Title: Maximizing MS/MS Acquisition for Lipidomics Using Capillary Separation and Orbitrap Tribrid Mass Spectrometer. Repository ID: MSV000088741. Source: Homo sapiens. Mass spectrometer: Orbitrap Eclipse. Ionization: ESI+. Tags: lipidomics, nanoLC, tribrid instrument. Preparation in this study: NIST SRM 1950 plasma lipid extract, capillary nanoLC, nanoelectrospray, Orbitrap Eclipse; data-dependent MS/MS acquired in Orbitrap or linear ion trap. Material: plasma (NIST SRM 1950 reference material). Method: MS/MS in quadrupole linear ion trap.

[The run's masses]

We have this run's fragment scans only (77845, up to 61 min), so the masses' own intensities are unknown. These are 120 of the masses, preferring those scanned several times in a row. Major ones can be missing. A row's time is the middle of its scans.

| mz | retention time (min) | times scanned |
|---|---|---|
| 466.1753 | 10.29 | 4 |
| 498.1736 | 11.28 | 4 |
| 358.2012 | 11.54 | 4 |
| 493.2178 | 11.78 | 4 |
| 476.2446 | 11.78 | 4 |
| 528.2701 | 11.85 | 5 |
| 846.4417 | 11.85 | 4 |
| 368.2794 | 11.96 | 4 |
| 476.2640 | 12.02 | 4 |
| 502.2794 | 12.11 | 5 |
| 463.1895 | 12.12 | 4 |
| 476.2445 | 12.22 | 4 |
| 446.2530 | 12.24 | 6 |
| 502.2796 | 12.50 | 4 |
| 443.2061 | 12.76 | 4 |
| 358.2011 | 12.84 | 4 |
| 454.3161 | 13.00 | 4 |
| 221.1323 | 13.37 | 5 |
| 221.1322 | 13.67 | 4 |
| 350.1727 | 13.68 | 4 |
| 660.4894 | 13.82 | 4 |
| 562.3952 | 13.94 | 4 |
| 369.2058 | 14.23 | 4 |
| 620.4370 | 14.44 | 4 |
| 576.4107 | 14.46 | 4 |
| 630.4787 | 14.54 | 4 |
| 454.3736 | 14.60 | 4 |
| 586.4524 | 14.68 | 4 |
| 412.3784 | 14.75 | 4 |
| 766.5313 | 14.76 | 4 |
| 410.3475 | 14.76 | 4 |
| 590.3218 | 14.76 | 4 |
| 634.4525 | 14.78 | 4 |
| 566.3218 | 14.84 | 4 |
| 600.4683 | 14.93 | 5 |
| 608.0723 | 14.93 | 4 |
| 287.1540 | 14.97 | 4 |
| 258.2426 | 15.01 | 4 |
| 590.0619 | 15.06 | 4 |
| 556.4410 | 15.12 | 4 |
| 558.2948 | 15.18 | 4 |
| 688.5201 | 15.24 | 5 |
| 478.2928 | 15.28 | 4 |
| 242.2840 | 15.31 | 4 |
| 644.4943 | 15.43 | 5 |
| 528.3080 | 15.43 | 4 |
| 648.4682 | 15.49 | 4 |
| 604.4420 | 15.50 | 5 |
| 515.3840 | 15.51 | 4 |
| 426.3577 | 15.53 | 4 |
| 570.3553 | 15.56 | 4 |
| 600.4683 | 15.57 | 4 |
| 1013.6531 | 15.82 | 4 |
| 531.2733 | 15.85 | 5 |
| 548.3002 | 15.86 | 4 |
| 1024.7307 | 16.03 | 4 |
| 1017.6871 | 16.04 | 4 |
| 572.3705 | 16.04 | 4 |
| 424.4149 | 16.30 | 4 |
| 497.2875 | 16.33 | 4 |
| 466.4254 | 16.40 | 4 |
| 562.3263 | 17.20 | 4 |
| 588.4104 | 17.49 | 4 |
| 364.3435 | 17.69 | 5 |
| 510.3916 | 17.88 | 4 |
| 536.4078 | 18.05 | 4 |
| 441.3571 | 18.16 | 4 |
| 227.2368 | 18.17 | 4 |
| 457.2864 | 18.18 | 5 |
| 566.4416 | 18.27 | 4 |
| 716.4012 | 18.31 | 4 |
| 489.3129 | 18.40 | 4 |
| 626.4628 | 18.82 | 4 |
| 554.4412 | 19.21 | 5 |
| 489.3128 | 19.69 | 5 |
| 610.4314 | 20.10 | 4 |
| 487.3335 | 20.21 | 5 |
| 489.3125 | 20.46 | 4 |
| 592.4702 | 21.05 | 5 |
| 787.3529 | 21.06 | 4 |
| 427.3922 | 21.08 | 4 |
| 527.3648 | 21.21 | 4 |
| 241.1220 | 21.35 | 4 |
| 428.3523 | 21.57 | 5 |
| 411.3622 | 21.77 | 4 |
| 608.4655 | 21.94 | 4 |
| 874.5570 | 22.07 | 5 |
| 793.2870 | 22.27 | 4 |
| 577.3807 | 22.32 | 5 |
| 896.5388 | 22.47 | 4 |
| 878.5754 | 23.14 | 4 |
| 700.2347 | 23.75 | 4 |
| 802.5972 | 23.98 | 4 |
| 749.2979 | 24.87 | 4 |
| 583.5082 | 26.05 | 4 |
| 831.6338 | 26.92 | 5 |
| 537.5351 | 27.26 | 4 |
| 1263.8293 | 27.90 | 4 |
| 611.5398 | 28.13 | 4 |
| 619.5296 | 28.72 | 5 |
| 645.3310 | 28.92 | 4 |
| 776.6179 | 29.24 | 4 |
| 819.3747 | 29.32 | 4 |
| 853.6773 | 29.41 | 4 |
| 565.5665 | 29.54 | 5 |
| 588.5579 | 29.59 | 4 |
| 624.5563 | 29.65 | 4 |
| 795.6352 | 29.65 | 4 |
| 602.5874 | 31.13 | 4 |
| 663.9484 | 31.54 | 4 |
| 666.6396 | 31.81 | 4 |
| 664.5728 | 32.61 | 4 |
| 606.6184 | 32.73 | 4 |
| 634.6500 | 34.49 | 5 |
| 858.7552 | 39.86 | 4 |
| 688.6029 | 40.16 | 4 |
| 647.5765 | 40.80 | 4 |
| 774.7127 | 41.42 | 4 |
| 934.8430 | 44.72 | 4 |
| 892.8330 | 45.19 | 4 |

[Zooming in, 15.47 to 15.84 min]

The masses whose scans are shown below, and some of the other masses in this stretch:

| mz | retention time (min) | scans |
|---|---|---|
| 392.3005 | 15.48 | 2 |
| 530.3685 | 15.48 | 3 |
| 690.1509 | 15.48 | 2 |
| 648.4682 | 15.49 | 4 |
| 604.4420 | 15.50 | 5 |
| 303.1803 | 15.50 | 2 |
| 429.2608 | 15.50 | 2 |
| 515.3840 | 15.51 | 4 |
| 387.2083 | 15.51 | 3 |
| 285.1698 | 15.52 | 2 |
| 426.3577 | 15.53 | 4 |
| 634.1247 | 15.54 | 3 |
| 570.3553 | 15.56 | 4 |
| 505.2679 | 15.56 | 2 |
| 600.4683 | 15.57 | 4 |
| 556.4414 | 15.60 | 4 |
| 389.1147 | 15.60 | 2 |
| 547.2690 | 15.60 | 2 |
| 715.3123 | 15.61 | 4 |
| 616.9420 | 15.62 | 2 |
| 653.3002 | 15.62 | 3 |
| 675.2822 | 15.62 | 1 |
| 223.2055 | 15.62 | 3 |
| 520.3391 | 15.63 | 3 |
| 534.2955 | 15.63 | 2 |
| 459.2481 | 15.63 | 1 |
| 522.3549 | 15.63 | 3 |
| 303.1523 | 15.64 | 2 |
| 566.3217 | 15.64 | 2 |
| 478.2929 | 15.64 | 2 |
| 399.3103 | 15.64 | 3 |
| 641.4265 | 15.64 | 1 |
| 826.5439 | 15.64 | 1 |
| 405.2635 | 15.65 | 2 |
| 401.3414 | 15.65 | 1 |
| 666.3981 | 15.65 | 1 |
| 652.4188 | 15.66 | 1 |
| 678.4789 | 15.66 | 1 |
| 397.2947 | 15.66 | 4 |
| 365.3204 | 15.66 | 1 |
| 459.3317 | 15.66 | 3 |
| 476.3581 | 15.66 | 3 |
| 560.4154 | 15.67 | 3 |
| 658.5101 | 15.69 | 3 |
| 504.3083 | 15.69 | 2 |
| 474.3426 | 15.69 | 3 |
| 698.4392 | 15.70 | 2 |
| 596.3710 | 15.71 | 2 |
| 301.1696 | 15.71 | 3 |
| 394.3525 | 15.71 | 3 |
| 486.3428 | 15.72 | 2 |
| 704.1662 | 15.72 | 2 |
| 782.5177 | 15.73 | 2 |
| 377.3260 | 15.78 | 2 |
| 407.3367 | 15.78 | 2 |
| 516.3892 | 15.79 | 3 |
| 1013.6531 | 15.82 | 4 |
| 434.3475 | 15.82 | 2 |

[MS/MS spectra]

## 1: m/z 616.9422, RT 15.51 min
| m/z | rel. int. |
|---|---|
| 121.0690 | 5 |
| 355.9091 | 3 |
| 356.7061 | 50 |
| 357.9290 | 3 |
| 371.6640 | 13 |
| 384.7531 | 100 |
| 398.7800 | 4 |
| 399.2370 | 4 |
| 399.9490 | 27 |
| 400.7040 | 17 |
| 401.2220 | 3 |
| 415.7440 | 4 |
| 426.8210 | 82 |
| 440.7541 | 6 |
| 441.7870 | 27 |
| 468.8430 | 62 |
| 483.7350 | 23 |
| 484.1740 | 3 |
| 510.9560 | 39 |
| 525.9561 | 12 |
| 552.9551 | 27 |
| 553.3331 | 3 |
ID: Likely inorganic or metal-containing ion. Confidence 0.65.

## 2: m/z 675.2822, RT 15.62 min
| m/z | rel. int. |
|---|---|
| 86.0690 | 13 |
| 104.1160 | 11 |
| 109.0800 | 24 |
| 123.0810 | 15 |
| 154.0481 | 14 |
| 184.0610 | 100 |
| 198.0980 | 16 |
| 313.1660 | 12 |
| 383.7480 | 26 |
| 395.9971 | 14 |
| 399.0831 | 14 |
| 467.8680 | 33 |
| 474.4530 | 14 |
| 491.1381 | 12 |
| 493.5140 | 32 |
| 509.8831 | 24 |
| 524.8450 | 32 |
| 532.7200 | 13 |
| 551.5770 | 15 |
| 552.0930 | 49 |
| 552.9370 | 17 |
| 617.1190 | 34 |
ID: Ion formula probably C33H50NaO9P2+. Another ion of the same compound would help confirm this. Some main peaks are unassigned, so the spectrum may be mixed.

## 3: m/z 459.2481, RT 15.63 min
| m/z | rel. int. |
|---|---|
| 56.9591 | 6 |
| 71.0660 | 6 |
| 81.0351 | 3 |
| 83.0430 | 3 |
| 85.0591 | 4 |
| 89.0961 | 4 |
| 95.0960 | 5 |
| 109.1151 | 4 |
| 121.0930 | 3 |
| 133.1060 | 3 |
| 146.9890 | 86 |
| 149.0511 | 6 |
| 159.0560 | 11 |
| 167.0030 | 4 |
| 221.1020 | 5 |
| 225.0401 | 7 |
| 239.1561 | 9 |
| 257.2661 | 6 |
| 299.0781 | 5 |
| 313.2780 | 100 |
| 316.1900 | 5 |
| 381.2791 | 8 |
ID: Ion formula probably C21H41NaO7P+.

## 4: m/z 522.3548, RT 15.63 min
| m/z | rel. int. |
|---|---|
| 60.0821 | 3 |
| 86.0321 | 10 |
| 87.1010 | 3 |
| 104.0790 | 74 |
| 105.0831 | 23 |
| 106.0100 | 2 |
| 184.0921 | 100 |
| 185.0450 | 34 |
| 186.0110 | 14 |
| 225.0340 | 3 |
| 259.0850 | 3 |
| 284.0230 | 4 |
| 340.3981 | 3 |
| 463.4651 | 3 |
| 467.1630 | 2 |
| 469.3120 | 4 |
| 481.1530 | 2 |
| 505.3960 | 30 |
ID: Ion formula probably C26H53NO7P+. A better scan would help confirm this. Some main peaks are unassigned, so the spectrum may be mixed.

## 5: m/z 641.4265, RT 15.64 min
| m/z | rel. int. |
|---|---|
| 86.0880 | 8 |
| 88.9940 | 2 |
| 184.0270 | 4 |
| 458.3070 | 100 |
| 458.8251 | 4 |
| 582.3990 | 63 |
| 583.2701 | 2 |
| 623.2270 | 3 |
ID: Ion formula probably C32H63N2NaO7P+. Another ion of the same compound would help confirm this.

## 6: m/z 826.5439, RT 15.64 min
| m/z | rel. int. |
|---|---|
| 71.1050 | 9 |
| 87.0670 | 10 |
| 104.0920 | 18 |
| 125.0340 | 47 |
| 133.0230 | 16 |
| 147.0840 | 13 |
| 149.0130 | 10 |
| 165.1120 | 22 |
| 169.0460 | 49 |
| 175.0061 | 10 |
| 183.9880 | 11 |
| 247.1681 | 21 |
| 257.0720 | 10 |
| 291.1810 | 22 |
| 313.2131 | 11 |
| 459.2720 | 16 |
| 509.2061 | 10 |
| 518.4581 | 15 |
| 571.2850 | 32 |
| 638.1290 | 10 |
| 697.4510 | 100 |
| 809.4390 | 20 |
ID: No confident formula. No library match.

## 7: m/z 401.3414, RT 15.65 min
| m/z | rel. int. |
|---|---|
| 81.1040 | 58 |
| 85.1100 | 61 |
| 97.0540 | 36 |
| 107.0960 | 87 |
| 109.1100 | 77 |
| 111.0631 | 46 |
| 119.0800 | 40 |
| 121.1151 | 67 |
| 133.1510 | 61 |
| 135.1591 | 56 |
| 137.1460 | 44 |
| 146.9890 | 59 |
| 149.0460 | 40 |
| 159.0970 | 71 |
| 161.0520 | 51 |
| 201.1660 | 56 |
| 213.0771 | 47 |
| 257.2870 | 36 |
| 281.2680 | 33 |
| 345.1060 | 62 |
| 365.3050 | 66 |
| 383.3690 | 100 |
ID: Ion formula probably C27H45O2+. Some main peaks are unassigned, so the spectrum may be mixed.

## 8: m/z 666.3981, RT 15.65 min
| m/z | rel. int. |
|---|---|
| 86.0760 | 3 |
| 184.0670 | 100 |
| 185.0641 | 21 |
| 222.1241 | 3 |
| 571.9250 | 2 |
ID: Ion formula probably C32H61NO11P+.

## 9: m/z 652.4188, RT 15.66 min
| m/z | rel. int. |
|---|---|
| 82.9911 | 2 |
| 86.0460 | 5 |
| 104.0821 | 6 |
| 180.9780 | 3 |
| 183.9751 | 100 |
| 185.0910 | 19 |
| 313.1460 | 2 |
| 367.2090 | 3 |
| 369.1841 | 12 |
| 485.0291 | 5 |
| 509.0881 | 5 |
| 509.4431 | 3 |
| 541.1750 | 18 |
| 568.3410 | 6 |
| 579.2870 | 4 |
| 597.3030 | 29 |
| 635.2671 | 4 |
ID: Ion formula probably C32H63NO10P+. A better scan would help confirm this.

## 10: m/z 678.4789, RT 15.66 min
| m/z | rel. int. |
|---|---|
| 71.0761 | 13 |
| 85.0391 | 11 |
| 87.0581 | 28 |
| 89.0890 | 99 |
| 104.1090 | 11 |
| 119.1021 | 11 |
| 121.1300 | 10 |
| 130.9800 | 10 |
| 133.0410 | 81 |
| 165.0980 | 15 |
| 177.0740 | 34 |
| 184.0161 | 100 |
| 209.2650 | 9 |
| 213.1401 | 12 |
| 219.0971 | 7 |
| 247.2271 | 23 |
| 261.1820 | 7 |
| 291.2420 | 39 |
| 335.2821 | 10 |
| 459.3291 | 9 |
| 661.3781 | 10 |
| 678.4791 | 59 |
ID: No confident formula. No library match.

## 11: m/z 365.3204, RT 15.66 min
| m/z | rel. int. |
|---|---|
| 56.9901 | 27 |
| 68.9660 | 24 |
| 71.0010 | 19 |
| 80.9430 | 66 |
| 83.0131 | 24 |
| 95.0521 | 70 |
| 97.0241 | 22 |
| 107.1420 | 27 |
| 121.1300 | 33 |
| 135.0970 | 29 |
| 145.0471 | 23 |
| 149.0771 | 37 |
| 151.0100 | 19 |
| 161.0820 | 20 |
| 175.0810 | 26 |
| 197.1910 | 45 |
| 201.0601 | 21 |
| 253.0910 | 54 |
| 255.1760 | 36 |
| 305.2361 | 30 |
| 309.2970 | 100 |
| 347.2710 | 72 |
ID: No confident formula. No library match.

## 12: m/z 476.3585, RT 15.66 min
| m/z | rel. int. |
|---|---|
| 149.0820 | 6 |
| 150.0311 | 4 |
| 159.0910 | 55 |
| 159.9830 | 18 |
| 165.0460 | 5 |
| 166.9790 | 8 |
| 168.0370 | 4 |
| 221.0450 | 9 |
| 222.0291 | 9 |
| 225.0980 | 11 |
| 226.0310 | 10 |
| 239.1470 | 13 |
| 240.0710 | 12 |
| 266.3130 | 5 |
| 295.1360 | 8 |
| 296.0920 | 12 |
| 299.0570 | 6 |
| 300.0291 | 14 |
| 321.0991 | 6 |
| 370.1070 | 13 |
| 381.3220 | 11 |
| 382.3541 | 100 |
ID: Likely siloxane background ion. A better scan would help confirm this. Confidence 0.93.

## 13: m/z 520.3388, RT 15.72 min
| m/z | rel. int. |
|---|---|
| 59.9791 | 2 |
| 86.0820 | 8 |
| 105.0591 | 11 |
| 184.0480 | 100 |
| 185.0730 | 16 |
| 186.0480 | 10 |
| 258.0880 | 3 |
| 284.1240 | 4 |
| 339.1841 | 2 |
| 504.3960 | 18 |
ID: Ion formula probably C26H51NO7P+. A better scan would help confirm this. Confidence 0.74.
Peak formulas, by exact mass: 284.1240 C10H23NO6P+

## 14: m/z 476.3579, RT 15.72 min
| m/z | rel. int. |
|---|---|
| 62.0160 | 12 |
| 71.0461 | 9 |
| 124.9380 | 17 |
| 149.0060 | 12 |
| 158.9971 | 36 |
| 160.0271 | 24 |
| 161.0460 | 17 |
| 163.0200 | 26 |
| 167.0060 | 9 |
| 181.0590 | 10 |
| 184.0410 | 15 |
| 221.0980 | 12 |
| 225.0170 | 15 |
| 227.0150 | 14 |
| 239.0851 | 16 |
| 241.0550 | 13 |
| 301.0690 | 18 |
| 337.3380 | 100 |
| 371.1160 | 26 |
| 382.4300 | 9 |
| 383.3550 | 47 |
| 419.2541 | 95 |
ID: Likely siloxane background ion. A better scan would help confirm this. Confidence 0.93.

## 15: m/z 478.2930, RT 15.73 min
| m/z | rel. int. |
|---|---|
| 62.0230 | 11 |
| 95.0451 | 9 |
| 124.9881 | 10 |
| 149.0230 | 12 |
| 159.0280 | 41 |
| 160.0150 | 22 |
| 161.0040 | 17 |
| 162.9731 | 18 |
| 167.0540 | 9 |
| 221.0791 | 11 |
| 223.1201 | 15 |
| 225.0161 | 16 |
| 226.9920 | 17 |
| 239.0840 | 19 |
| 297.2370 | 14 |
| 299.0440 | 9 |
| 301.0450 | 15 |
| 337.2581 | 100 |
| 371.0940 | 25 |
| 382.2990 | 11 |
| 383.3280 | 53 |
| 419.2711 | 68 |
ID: Ion formula probably C23H45NO7P+. A better scan would help confirm this.

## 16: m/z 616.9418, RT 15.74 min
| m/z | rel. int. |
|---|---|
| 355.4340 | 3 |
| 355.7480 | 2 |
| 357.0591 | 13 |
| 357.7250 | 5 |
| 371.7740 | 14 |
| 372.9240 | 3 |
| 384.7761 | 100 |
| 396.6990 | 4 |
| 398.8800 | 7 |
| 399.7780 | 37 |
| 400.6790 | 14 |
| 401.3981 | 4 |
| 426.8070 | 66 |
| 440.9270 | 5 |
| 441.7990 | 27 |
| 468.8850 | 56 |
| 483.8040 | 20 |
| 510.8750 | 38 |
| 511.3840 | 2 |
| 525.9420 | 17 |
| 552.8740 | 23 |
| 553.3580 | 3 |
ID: Likely inorganic or metal-containing ion. Confidence 0.65.

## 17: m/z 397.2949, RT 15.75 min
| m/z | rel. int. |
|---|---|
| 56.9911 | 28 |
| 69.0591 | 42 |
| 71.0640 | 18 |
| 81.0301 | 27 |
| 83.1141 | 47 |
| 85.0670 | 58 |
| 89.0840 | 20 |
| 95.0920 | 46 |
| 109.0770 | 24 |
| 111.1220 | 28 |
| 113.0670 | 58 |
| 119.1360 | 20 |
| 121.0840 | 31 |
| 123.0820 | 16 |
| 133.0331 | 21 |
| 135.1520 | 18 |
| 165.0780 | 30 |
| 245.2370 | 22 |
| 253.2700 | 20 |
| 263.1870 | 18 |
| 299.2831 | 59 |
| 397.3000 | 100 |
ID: No confident formula. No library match.

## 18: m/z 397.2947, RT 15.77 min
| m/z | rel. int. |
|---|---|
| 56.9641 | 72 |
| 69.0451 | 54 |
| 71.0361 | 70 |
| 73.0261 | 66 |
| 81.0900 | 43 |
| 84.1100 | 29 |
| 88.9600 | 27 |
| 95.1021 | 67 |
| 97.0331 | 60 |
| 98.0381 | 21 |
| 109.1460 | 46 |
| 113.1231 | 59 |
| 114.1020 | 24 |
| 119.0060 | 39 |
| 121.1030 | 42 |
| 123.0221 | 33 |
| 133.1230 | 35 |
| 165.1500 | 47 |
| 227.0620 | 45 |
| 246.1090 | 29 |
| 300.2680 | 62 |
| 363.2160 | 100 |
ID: The ion is C23H41O5+. A better scan would help confirm this. Some main peaks are unassigned, so the spectrum may be mixed.

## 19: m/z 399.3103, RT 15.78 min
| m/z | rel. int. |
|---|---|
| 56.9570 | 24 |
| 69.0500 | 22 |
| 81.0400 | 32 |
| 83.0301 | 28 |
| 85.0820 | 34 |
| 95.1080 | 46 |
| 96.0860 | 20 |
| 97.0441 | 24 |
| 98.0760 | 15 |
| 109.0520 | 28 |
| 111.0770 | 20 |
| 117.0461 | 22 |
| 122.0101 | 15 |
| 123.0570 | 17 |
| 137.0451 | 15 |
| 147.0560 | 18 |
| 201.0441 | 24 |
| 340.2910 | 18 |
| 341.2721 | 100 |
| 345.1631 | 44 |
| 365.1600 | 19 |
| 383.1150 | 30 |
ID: The ion is C23H43O5+. A better scan would help confirm this. Some main peaks are unassigned, so the spectrum may be mixed.

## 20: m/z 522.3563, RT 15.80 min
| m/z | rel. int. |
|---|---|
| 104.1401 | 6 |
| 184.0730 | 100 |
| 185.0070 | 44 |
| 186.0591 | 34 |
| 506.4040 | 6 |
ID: Ion formula probably C26H53NO7P+. Confidence 0.69.
Peak formulas, by exact mass: 184.0730 C5H15NO4P+

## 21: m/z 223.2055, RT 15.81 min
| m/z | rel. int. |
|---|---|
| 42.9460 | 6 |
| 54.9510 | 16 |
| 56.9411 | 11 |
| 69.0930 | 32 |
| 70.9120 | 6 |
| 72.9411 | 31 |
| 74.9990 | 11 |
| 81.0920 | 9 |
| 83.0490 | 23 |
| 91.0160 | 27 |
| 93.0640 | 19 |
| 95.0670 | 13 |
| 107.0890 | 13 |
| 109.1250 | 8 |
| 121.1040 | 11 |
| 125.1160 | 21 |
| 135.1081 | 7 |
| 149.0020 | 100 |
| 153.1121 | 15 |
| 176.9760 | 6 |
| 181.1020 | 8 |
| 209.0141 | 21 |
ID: Ion formula probably C15H27O+. Some main peaks are unassigned, so the spectrum may be mixed.

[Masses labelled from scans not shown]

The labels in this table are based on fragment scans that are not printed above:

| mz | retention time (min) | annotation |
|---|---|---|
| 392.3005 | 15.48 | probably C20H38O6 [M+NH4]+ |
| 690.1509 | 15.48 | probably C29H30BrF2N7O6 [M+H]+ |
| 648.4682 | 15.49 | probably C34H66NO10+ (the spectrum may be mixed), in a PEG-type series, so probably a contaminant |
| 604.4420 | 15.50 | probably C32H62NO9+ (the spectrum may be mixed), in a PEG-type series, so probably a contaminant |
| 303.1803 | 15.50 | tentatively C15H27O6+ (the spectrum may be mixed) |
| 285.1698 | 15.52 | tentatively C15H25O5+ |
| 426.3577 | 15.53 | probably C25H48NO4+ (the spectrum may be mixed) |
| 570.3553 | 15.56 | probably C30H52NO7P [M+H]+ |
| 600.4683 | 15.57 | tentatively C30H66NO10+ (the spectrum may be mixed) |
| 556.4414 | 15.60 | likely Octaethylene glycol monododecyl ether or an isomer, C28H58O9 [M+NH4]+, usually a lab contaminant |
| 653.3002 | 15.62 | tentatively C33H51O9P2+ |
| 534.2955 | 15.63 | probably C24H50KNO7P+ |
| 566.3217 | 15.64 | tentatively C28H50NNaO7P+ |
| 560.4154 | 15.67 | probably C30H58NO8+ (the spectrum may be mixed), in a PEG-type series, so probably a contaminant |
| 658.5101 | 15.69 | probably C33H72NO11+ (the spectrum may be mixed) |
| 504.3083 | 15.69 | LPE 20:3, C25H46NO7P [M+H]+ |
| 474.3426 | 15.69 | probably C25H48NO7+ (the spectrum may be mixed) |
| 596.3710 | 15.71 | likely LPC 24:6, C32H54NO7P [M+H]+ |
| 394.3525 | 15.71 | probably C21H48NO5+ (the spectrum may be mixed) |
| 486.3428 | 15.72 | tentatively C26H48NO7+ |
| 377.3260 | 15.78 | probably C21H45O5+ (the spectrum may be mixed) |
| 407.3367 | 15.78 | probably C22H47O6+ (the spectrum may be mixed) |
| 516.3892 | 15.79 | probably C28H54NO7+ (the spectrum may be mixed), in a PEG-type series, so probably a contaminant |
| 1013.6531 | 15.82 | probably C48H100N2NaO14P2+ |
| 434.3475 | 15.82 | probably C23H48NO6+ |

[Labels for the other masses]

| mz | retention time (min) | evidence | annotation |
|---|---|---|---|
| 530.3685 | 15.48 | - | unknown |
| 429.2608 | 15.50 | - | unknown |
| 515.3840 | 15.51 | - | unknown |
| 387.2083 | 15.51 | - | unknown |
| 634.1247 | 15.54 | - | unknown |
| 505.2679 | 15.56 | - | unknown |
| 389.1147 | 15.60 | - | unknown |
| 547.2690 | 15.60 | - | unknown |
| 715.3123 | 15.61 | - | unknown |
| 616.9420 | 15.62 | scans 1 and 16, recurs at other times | probably an inorganic or metal-containing ion (perhaps background, or a peak's tail) |
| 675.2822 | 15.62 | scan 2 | tentatively C33H50NaO9P2+ (the spectrum may be mixed) |
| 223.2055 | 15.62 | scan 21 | tentatively C15H27O+ (the spectrum may be mixed) |
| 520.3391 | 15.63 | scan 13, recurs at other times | tentatively C26H51NO7P+ (perhaps background, or a peak's tail) |
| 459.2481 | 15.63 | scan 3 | tentatively C21H41NaO7P+ |
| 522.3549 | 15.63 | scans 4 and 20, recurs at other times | tentatively C26H53NO7P+ (the spectrum may be mixed) (perhaps background, or a peak's tail) |
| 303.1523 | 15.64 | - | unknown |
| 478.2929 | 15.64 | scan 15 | tentatively C23H45NO7P+ |
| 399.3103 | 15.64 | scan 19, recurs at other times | probably C23H43O5+ (the spectrum may be mixed) (perhaps background, or a peak's tail) |
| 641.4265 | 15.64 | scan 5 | tentatively C32H63N2NaO7P+ |
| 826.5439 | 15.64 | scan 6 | unknown |
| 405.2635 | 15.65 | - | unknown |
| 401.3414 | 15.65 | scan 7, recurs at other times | tentatively C27H45O2+ (the spectrum may be mixed) (perhaps background, or a peak's tail) |
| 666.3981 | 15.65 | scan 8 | tentatively C32H61NO11P+ |
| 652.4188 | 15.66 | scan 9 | tentatively C32H63NO10P+ |
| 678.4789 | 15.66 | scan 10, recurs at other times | unknown (perhaps background, or a peak's tail) |
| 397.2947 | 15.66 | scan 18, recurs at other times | probably C23H41O5+ (the spectrum may be mixed) (perhaps background, or a peak's tail) |
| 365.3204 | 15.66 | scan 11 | unknown |
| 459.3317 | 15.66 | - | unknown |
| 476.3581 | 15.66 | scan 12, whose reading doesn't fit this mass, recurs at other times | unknown (perhaps background, or a peak's tail) |
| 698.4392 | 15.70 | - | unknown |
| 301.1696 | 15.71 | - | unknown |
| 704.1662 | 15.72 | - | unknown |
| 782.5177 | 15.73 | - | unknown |